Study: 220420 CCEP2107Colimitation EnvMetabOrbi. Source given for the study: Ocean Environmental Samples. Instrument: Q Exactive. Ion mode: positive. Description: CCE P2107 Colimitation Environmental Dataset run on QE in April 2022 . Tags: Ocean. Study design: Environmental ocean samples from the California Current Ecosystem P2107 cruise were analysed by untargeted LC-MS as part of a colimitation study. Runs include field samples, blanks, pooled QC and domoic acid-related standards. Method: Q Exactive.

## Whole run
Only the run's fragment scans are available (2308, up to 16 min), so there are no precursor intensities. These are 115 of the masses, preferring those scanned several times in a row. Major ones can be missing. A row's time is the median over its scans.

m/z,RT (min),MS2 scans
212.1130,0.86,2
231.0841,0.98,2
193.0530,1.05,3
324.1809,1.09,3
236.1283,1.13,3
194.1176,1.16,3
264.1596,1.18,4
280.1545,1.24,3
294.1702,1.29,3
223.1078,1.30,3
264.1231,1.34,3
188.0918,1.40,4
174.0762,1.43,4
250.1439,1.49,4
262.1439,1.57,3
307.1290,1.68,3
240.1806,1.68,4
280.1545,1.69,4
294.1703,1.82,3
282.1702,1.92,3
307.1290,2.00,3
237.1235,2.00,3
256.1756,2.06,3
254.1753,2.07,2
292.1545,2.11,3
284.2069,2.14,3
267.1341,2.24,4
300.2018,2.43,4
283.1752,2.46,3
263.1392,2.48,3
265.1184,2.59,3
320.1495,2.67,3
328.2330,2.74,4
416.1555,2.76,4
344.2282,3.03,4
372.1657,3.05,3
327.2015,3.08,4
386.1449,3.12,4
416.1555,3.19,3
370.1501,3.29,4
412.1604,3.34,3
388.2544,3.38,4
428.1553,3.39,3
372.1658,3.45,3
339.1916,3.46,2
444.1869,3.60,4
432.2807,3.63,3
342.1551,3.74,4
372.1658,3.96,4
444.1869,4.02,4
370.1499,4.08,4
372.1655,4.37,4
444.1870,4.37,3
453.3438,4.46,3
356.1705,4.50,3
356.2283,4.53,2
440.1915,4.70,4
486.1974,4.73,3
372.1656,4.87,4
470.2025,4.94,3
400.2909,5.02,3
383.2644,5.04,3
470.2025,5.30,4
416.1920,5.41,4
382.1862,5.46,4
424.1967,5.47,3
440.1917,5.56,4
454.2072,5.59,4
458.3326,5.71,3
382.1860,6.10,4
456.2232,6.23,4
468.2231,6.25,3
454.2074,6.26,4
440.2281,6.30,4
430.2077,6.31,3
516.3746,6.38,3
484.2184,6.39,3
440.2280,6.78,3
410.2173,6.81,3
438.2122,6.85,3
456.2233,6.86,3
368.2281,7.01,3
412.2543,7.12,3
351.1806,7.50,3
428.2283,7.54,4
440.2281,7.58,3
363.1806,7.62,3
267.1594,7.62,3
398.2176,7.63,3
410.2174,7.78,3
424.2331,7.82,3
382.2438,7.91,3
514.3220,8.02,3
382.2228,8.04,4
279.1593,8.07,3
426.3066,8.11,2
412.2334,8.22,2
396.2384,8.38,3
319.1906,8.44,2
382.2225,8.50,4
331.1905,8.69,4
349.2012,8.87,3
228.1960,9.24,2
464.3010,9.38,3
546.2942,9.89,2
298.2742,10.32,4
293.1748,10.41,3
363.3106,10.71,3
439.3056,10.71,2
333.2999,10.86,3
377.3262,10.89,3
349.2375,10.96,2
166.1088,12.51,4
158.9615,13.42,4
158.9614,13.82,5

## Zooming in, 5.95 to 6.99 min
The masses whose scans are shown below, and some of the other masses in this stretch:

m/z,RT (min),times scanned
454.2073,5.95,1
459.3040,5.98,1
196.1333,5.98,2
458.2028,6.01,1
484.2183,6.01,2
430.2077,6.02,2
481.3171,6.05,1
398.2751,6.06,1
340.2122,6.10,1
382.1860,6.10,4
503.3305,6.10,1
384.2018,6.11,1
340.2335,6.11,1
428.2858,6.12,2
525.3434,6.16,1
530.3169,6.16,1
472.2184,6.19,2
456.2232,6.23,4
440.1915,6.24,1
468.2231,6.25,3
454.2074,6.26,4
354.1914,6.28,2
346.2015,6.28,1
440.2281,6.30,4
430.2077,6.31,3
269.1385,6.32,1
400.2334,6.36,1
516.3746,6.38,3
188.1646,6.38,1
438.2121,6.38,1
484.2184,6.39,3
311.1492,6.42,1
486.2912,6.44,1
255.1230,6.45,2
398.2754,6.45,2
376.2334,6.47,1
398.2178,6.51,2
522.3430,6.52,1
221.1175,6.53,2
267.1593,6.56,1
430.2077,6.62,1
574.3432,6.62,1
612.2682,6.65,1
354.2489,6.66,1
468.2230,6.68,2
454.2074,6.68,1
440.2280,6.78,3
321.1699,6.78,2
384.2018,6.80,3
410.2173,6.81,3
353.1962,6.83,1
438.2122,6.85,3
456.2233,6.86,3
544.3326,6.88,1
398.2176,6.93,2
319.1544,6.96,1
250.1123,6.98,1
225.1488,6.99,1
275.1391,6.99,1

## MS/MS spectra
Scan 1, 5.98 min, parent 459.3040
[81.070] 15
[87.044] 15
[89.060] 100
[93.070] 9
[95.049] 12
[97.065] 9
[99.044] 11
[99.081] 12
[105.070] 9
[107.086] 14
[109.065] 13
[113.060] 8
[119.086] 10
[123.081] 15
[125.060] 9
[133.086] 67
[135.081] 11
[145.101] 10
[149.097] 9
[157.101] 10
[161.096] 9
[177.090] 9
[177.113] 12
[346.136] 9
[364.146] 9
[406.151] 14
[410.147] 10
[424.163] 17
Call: Low-mass fragments fit 161.096 C11H13O+, 157.101 C12H13+, 149.097 C10H13O+, 145.101 C11H13+, 135.081 C9H11O+, 133.086 C6H13O3+, 125.060 C7H9O2+, 123.081 C8H11O+, 119.086 C9H11+, 113.060 C6H9O2+, 109.065 C7H9O+, 107.086 C8H11+, 105.070 C8H9+, 99.081 C6H11O+, 99.044 C5H7O2+, 97.065 C6H9O+, 95.049 C6H7O+, 93.070 C7H9+, 89.060 C4H9O2+, 87.044 C4H7O2+, 81.070 C6H9+.

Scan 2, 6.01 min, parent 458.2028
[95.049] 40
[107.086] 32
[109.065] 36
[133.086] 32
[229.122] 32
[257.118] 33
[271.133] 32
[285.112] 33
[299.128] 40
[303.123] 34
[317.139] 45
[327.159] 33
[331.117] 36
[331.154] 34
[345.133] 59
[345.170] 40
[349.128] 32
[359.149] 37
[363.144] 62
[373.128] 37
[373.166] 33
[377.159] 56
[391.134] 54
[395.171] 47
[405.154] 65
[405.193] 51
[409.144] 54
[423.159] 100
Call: Likely formula C21H28O10 ([M+NH4]+, ion C21H32NO10+).
Fragment ions: 95.049 C6H7O+; 107.086 C8H11+; 109.065 C7H9O+; 133.086 C6H13O3+; 229.122 C15H17O2+; 299.128 C18H19O4+; 317.139 C18H21O5+; 327.159 C20H23O4+; 331.117 C18H19O6+; 331.154 C19H23O5+; 345.133 C19H21O6+; 345.170 C20H25O5+; 349.128 C18H21O7+; 359.149 C20H23O6+; 363.144 C19H23O7+; 373.128 C20H21O7+; 377.159 C20H25O7+; 395.171 C20H27O8+ (CH5NO2 lost)

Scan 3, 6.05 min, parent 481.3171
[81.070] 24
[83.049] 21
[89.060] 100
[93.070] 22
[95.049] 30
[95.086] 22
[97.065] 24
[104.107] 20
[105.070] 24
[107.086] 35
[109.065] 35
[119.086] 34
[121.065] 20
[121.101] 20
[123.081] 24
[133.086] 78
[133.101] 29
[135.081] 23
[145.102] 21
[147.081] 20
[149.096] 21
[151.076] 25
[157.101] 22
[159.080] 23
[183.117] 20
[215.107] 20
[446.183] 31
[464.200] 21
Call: Low-mass fragments fit 159.080 C11H11O+, 157.101 C12H13+, 151.076 C9H11O2+, 149.096 C10H13O+, 145.102 C11H13+, 135.081 C9H11O+, 133.101 C10H13+, 133.086 C6H13O3+, 123.081 C8H11O+, 121.101 C9H13+, 121.065 C8H9O+, 119.086 C9H11+, 109.065 C7H9O+, 107.086 C8H11+, 105.070 C8H9+, 104.107 C5H14NO+, 97.065 C6H9O+, 95.086 C7H11+, 95.049 C6H7O+, 93.070 C7H9+, 89.060 C4H9O2+, 83.049 C5H7O+, 81.070 C6H9+.

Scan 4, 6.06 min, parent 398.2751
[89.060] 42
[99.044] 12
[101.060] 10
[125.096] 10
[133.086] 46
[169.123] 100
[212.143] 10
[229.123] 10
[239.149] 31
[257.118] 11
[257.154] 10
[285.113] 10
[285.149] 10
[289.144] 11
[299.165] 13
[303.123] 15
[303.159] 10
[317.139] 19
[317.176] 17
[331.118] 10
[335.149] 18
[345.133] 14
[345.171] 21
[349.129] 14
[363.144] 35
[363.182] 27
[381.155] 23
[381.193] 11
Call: Likely formula C18H36O8 ([M+NH4]+, ion C18H40NO8+). Much of the strong signal is not assigned to this ion.

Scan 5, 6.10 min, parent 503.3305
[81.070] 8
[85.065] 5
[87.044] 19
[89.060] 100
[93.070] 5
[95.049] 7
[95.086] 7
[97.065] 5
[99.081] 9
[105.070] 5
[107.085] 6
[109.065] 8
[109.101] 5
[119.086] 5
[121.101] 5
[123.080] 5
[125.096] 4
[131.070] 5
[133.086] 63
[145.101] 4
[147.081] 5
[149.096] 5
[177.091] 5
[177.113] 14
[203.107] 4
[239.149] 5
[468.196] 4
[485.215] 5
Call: Low-mass fragments fit 149.096 C10H13O+, 133.086 C6H13O3+, 131.070 C6H11O3+, 123.080 C8H11O+, 119.086 C9H11+, 109.065 C7H9O+, 107.085 C8H11+, 99.081 C6H11O+, 95.086 C7H11+, 95.049 C6H7O+, 93.070 C7H9+, 89.060 C4H9O2+, 87.044 C4H7O2+, 81.070 C6H9+.

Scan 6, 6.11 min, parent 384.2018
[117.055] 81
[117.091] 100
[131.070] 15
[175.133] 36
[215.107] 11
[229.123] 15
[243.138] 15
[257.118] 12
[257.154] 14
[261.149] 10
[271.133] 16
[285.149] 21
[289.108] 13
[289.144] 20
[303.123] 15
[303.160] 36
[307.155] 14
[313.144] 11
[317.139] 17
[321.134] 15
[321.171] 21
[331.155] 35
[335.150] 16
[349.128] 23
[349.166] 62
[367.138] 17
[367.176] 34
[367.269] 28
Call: Likely formula C19H26O7 ([M+NH4]+, ion C19H30NO7+).
Fragment ions: 117.055 C5H9O3+; 117.091 C6H13O2+; 131.070 C6H11O3+; 175.133 C9H19O3+; 243.138 C16H19O2+; 257.118 C16H17O3+; 257.154 C17H21O2+; 261.149 C16H21O3+; 271.133 C17H19O3+; 285.149 C18H21O3+; 289.108 C16H17O5+; 289.144 C17H21O4+; 303.123 C17H19O5+; 303.160 C18H23O4+; 307.155 C17H23O5+ (C2H7NO2 lost); 313.144 C19H21O4+; 317.139 C18H21O5+; 321.134 C17H21O6+; 321.171 C18H25O5+ (CH5NO2 lost); 331.155 C19H23O5+ (2 H2O + NH3 lost); 335.150 C18H23O6+; 349.166 C19H25O6+ (H2O + NH3 lost); 367.176 C19H27O7+ (NH3 lost)

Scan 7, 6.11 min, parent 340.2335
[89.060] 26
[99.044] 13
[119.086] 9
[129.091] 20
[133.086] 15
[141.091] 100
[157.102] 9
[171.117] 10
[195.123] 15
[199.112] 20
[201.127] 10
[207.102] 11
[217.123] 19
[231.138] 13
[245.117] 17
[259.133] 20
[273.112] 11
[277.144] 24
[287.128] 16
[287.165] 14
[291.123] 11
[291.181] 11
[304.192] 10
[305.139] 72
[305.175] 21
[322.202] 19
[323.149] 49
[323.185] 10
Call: Likely formula C15H30O7 ([M+NH4]+, ion C15H34NO7+). Much of the strong signal is not assigned to this ion.

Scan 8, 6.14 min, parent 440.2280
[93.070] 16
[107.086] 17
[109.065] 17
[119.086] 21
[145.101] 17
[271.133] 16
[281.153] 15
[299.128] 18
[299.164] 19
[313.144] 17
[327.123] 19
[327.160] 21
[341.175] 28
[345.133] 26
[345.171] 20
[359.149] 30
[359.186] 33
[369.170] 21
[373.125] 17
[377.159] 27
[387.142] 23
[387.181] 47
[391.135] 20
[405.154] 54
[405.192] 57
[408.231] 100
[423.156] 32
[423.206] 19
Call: Likely formula C22H30O8 ([M+NH4]+, ion C22H34NO8+).
Fragment ions: 93.070 C7H9+; 107.086 C8H11+; 109.065 C7H9O+; 119.086 C9H11+; 145.101 C11H13+; 281.153 C19H21O2+; 299.164 C19H23O3+; 313.144 C19H21O4+; 327.123 C19H19O5+; 327.160 C20H23O4+; 341.175 C21H25O4+; 345.133 C19H21O6+; 345.171 C20H25O5+; 359.149 C20H23O6+; 359.186 C21H27O5+; 369.170 C22H25O5+; 377.159 C20H25O7+; 387.181 C22H27O6+ (2 H2O + NH3 lost); 405.192 C22H29O7+ (H2O + NH3 lost)

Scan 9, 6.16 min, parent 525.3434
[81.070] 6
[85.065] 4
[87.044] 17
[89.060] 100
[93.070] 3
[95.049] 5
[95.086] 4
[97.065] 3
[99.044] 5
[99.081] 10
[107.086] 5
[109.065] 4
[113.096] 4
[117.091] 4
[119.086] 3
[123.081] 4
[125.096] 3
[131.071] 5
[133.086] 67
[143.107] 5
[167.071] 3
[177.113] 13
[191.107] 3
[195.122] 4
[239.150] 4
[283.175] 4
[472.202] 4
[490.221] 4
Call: Low-mass fragments fit 143.107 C8H15O2+, 133.086 C6H13O3+, 99.081 C6H11O+, 95.049 C6H7O+, 89.060 C4H9O2+, 87.044 C4H7O2+, 81.070 C6H9+. Formula candidates: C29H49O8+, score 0.50.

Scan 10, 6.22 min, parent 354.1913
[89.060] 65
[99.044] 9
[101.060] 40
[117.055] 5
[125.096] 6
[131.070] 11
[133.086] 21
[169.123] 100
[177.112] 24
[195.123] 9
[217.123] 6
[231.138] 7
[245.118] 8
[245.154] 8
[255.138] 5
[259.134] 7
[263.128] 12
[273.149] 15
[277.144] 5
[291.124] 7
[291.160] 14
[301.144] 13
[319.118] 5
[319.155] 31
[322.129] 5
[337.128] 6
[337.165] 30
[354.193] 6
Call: [M+NH4]+ of C18H24O6; a weak lead is Dihydrotetrodecamycin, CC1OC(=O)C2=C1OC1C(O)C3(O)CCCCC3C(C)(C2=O)C1C or something close to it.
Fragment ions: 89.060 C4H9O2+; 99.044 C5H7O2+; 101.060 C5H9O2+; 117.055 C5H9O3+; 125.096 C8H13O+; 131.070 C6H11O3+; 133.086 C6H13O3+; 169.123 C10H17O2+; 177.112 C8H17O4+; 195.123 C8H19O5+; 217.123 C14H17O2+; 231.138 C15H19O2+; 245.118 C15H17O3+; 245.154 C16H21O2+; 255.138 C17H19O2+; 259.134 C16H19O3+; 263.128 C15H19O4+ (C3H9NO2 lost); 273.149 C17H21O3+; 277.144 C16H21O4+ (C2H7NO2 lost); 291.124 C16H19O5+; 291.160 C17H23O4+ (CH5NO2 lost); 301.144 C18H21O4+ (2 H2O + NH3 lost); 319.155 C18H23O5+ (H2O + NH3 lost); 337.165 C18H25O6+ (NH3 lost); 354.193 C18H28NO6+ precursor

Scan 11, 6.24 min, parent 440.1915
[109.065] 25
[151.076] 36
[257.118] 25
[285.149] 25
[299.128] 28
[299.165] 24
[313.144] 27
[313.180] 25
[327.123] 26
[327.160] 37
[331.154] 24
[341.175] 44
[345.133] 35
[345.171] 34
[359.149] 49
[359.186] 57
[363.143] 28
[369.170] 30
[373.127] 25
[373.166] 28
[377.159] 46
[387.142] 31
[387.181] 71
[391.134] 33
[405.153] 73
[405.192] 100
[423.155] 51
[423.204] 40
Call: Likely formula C21H26O9 ([M+NH4]+, ion C21H30NO9+).
Fragment ions: 109.065 C7H9O+; 151.076 C9H11O2+; 257.118 C16H17O3+; 285.149 C18H21O3+; 299.128 C18H19O4+; 299.165 C19H23O3+; 313.144 C19H21O4+; 313.180 C20H25O3+; 327.123 C19H19O5+; 327.160 C20H23O4+; 331.154 C19H23O5+; 345.133 C19H21O6+; 345.171 C20H25O5+ (CH5NO4 lost); 359.149 C20H23O6+; 363.143 C19H23O7+ (C2H7NO2 lost); 373.127 C20H21O7+; 377.159 C20H25O7+ (CH5NO2 lost)

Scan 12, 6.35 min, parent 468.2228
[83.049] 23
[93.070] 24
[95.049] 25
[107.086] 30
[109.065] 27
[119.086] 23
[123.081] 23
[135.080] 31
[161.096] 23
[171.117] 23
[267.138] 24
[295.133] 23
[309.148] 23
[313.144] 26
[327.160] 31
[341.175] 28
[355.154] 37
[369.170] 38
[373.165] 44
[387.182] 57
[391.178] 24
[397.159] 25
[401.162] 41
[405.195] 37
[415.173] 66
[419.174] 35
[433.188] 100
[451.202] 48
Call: Likely formula C23H30O9 ([M+NH4]+, ion C23H34NO9+).
Fragment ions: 83.049 C5H7O+; 93.070 C7H9+; 95.049 C6H7O+; 107.086 C8H11+; 109.065 C7H9O+; 119.086 C9H11+; 123.081 C8H11O+; 135.080 C9H11O+; 161.096 C11H13O+; 171.117 C13H15+; 309.148 C20H21O3+; 327.160 C20H23O4+; 341.175 C21H25O4+; 355.154 C21H23O5+; 369.170 C22H25O5+; 373.165 C21H25O6+

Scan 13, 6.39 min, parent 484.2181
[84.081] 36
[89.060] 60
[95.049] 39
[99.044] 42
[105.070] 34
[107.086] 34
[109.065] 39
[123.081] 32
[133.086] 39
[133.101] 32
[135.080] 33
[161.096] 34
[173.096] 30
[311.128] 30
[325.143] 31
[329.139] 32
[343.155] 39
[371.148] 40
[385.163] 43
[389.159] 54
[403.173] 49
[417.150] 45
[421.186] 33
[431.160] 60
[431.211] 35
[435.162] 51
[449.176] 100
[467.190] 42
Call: The ion is C23H34NO10+.
Fragment ions: 89.060 C4H9O2+; 95.049 C6H7O+; 99.044 C5H7O2+; 105.070 C8H9+; 107.086 C8H11+; 109.065 C7H9O+; 123.081 C8H11O+; 133.086 C6H13O3+; 133.101 C10H13+; 135.080 C9H11O+; 161.096 C11H13O+; 173.096 C12H13O+; 325.143 C20H21O4+; 343.155 C20H23O5+; 371.148 C21H23O6+; 389.159 C21H25O7+; 421.186 C22H29O8+ (CH5NO2 lost); 467.190 C23H31O10+ (NH3 lost)

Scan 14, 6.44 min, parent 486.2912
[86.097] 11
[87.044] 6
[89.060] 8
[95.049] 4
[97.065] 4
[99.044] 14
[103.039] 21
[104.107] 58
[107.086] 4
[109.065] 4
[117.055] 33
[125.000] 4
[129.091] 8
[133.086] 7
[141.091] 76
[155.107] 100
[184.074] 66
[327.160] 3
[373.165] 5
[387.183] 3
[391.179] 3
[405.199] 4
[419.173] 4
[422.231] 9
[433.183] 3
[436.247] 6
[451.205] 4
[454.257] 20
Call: Low-mass fragments fit 155.107 C9H15O2+, 141.091 C8H13O2+, 133.086 C6H13O3+, 129.091 C7H13O2+, 117.055 C5H9O3+, 104.107 C5H14NO+, 103.039 C4H7O3+, 99.044 C5H7O2+, 89.060 C4H9O2+, 87.044 C4H7O2+, 86.097 C5H12N+.

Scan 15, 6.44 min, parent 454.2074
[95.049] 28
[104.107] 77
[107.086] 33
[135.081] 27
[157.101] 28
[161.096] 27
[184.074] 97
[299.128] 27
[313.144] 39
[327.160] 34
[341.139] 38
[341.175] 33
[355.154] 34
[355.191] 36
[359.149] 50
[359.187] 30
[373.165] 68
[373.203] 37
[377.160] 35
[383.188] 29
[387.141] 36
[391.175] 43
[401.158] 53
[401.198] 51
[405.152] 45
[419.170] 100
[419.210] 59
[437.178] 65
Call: Losses from the precursor: H2O + NH3 to 419.170. Formula candidates: C22H32NO9+, score 0.56. If C22H32NO9+: assigned product ions: 419.170 C22H27O8+, 391.175 C21H27O7+, 377.160 C20H25O7+, 373.165 C21H25O6+, 359.149 C20H23O6+, 355.154 C21H23O5+, 341.175 C21H25O4+, 341.139 C20H21O5+, 327.160 C20H23O4+, 313.144 C19H21O4+, 161.096 C11H13O+, 157.101 C12H13+, 135.081 C9H11O+, 107.086 C8H11+, 95.049 C6H7O+.

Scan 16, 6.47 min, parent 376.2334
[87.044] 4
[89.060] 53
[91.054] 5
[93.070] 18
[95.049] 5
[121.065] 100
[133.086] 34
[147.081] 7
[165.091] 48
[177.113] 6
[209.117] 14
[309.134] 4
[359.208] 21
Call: [M+NH4]+ of C18H30O7, probably OCCOCCOCCOCCOCCOCCOc1ccccc1.
Fragment ions: 89.060 C4H9O2+ (piece *CCOCCO); 91.054 C7H7+; 93.070 C7H9+; 95.049 C6H7O+ (piece *Oc1ccccc1); 121.065 C8H9O+ (piece *CCOc1ccccc1); 133.086 C6H13O3+ (piece *CCOCCOCCO); 147.081 C10H11O+; 165.091 C10H13O2+ (piece *CCOCCOc1ccccc1); 177.113 C8H17O4+ (piece *CCOCCOCCOCCO)
Possible structures for C18H30O7 [M+NH4]+ (probability): OCCOCCOCCOCCOCCOCCOc1ccccc1 (0.77); something else (0.23)

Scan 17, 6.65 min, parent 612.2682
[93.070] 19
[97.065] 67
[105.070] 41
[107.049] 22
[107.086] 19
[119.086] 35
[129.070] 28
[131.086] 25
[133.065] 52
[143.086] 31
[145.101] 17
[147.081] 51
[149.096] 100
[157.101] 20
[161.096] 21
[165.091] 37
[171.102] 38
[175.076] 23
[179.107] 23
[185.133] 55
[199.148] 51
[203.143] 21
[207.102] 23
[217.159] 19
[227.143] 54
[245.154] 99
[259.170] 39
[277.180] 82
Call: Low-mass fragments fit 171.102 C9H15O3+, 165.091 C10H13O2+, 157.101 C12H13+, 149.096 C10H13O+, 145.101 C11H13+, 143.086 C11H11+, 131.086 C10H11+, 129.070 C10H9+, 119.086 C9H11+, 107.086 C8H11+, 107.049 C7H7O+, 105.070 C8H9+, 97.065 C6H9O+, 93.070 C7H9+. Formula candidates: C33H39N3NaO7+, score 0.11.

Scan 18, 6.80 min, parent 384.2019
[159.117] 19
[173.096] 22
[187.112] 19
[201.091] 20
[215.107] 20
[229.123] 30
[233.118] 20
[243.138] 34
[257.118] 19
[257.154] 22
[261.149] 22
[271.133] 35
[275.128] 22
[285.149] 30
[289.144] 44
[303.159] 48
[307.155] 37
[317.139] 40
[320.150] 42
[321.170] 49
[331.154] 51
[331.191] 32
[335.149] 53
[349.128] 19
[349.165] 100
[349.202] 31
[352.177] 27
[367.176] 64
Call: The ion is C19H30NO7+.
Fragment ions: 159.117 C12H15+; 173.096 C12H13O+; 187.112 C13H15O+; 201.091 C13H13O2+; 233.118 C14H17O3+; 243.138 C16H19O2+; 257.118 C16H17O3+; 257.154 C17H21O2+; 261.149 C16H21O3+; 271.133 C17H19O3+; 275.128 C16H19O4+; 285.149 C18H21O3+; 289.144 C17H21O4+; 303.159 C18H23O4+; 307.155 C17H23O5+ (C2H7NO2 lost); 317.139 C18H21O5+; 320.150 C17H22NO5+; 321.170 C18H25O5+ (CH5NO2 lost); 331.154 C19H23O5+ (2 H2O + NH3 lost); 335.149 C18H23O6+; 349.165 C19H25O6+ (H2O + NH3 lost); 367.176 C19H27O7+ (NH3 lost)

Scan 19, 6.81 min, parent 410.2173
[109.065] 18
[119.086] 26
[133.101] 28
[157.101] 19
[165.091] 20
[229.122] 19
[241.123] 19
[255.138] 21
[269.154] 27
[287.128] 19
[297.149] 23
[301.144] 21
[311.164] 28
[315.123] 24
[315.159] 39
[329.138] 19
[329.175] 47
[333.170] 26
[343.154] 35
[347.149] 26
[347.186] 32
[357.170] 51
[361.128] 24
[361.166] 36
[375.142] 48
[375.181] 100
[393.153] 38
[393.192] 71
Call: Likely formula C21H28O7 ([M+NH4]+, ion C21H32NO7+).
Fragment ions: 109.065 C7H9O+; 119.086 C9H11+; 133.101 C10H13+; 157.101 C12H13+; 165.091 C10H13O2+; 229.122 C15H17O2+; 269.154 C18H21O2+; 297.149 C19H21O3+; 301.144 C18H21O4+; 311.164 C20H23O3+; 315.123 C18H19O5+; 315.159 C19H23O4+; 329.138 C19H21O5+; 329.175 C20H25O4+; 333.170 C19H25O5+ (C2H7NO2 lost); 343.154 C20H23O5+; 347.149 C19H23O6+; 347.186 C20H27O5+ (CH5NO2 lost); 357.170 C21H25O5+ (2 H2O + NH3 lost); 361.166 C20H25O6+; 375.181 C21H27O6+ (H2O + NH3 lost); 393.192 C21H29O7+ (NH3 lost)

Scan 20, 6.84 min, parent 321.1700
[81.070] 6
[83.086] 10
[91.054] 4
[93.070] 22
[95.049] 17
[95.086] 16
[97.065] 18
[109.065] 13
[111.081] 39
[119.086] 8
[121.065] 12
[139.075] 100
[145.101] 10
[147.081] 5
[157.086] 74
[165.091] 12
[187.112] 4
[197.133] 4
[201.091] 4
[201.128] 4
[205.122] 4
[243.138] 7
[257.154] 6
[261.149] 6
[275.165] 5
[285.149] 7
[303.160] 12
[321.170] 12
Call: The ion is C18H25O5+.
Fragment ions: 81.070 C6H9+; 83.086 C6H11+; 93.070 C7H9+; 95.049 C6H7O+; 95.086 C7H11+; 97.065 C6H9O+; 109.065 C7H9O+; 111.081 C7H11O+; 119.086 C9H11+; 121.065 C8H9O+; 139.075 C8H11O2+; 145.101 C11H13+; 147.081 C10H11O+; 157.086 C8H13O3+; 165.091 C10H13O2+; 187.112 C13H15O+; 197.133 C15H17+; 201.128 C14H17O+; 243.138 C16H19O2+ (C2H6O3 lost); 257.154 C17H21O2+ (CH2O2 + H2O lost); 261.149 C16H21O3+ (C2H4O2 lost); 275.165 C17H23O3+ (CH2O2 lost); 285.149 C18H21O3+ (2 H2O lost); 303.160 C18H23O4+ (H2O lost); 321.170 C18H25O5+ precursor

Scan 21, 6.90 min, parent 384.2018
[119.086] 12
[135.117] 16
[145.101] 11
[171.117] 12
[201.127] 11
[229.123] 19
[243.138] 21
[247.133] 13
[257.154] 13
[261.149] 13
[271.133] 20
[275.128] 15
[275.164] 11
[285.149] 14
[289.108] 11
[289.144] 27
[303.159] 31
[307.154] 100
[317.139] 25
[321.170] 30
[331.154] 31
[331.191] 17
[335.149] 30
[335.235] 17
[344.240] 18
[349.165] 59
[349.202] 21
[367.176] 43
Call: Likely formula C19H26O7 ([M+NH4]+, ion C19H30NO7+).
Fragment ions: 119.086 C9H11+; 135.117 C10H15+; 145.101 C11H13+; 171.117 C13H15+; 201.127 C14H17O+; 243.138 C16H19O2+; 247.133 C15H19O3+; 257.154 C17H21O2+; 261.149 C16H21O3+; 271.133 C17H19O3+; 275.128 C16H19O4+; 275.164 C17H23O3+; 285.149 C18H21O3+; 289.108 C16H17O5+; 289.144 C17H21O4+; 303.159 C18H23O4+; 307.154 C17H23O5+ (C2H7NO2 lost); 317.139 C18H21O5+; 321.170 C18H25O5+ (CH5NO2 lost); 331.154 C19H23O5+ (2 H2O + NH3 lost); 335.149 C18H23O6+; 349.165 C19H25O6+ (H2O + NH3 lost); 367.176 C19H27O7+ (NH3 lost)

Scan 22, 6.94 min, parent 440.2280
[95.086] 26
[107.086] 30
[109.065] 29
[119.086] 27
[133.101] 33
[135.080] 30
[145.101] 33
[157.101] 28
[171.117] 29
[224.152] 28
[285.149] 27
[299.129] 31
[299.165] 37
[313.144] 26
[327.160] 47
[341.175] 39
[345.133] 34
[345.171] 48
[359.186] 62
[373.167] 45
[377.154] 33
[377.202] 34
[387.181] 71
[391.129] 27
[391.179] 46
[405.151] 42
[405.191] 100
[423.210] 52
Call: Likely formula C22H30O8 ([M+NH4]+, ion C22H34NO8+).
Fragment ions: 95.086 C7H11+; 107.086 C8H11+; 109.065 C7H9O+; 119.086 C9H11+; 133.101 C10H13+; 135.080 C9H11O+; 145.101 C11H13+; 157.101 C12H13+; 171.117 C13H15+; 299.165 C19H23O3+; 313.144 C19H21O4+; 327.160 C20H23O4+; 341.175 C21H25O4+; 345.133 C19H21O6+; 345.171 C20H25O5+; 359.186 C21H27O5+; 387.181 C22H27O6+ (2 H2O + NH3 lost); 405.191 C22H29O7+ (H2O + NH3 lost)

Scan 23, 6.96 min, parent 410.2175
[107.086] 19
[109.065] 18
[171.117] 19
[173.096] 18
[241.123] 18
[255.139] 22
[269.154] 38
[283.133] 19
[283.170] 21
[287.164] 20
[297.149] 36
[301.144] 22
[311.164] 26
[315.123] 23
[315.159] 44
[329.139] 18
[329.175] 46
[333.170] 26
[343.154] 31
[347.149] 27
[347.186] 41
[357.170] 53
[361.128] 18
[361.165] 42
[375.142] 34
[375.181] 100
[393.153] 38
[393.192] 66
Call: Likely formula C21H28O7 ([M+NH4]+, ion C21H32NO7+).
Fragment ions: 107.086 C8H11+; 109.065 C7H9O+; 171.117 C13H15+; 173.096 C12H13O+; 269.154 C18H21O2+; 283.133 C18H19O3+; 283.170 C19H23O2+; 287.164 C18H23O3+; 297.149 C19H21O3+; 301.144 C18H21O4+; 311.164 C20H23O3+; 315.123 C18H19O5+; 315.159 C19H23O4+; 329.139 C19H21O5+; 329.175 C20H25O4+; 333.170 C19H25O5+ (C2H7NO2 lost); 343.154 C20H23O5+; 347.149 C19H23O6+; 347.186 C20H27O5+ (CH5NO2 lost); 357.170 C21H25O5+ (2 H2O + NH3 lost); 361.165 C20H25O6+; 375.181 C21H27O6+ (H2O + NH3 lost); 393.192 C21H29O7+ (NH3 lost)

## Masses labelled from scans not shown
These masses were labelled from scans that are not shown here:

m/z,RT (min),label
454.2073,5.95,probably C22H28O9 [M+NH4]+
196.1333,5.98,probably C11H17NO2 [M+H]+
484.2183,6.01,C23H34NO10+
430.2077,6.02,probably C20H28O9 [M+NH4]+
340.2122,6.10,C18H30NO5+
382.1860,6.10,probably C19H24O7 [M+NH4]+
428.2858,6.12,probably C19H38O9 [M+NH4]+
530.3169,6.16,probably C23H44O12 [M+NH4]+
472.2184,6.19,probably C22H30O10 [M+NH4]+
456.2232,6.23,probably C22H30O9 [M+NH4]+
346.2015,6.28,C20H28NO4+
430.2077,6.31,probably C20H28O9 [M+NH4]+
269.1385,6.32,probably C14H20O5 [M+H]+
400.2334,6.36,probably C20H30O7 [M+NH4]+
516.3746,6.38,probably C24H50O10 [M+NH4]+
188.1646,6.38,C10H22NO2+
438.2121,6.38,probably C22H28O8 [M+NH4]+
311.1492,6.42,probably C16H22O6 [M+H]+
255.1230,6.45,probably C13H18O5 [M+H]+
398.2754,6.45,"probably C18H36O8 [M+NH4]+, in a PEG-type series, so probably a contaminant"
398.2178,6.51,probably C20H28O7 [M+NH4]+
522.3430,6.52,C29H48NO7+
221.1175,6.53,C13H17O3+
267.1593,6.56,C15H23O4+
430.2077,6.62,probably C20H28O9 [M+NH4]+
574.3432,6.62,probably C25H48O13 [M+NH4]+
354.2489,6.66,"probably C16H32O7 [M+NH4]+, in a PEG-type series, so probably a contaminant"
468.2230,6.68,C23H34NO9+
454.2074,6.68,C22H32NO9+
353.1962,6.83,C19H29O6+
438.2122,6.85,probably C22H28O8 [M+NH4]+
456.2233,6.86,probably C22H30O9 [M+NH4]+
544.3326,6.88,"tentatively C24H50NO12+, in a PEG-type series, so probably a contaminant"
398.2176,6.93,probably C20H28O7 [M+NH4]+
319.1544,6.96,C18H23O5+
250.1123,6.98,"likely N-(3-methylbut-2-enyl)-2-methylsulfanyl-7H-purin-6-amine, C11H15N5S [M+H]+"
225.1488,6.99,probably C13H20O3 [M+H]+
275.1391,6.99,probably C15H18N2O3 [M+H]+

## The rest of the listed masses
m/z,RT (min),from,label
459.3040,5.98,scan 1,no label
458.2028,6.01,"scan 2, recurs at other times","probably C21H28O10 [M+NH4]+ (perhaps background, or a peak's tail)"
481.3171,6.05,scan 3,no label
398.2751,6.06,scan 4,"probably C18H36O8 [M+NH4]+ (the spectrum may be mixed), in a PEG-type series, so probably a contaminant"
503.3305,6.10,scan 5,no label
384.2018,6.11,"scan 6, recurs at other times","probably C19H26O7 [M+NH4]+ (perhaps background, or a peak's tail)"
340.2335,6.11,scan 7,probably C15H30O7 [M+NH4]+ (the spectrum may be mixed)
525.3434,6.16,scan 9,no label
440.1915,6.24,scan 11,probably C21H26O9 [M+NH4]+
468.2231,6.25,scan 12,probably C23H30O9 [M+NH4]+
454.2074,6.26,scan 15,no label
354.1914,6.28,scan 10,"tentatively Dihydrotetrodecamycin or an isomer, C18H24O6 [M+NH4]+"
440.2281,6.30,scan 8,probably C22H30O8 [M+NH4]+
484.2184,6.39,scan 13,C23H34NO10+
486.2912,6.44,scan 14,no label
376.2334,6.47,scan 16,"likely OCCOCCOCCOCCOCCOCCOc1ccccc1, C18H30O7 [M+NH4]+, usually a lab contaminant"
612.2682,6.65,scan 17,no label
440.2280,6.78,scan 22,probably C22H30O8 [M+NH4]+
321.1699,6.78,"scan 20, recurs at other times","C18H25O5+ (perhaps background, or a peak's tail)"
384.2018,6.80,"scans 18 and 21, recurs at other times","probably C19H26O7 [M+NH4]+ (perhaps background, or a peak's tail)"
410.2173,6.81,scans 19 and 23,probably C21H28O7 [M+NH4]+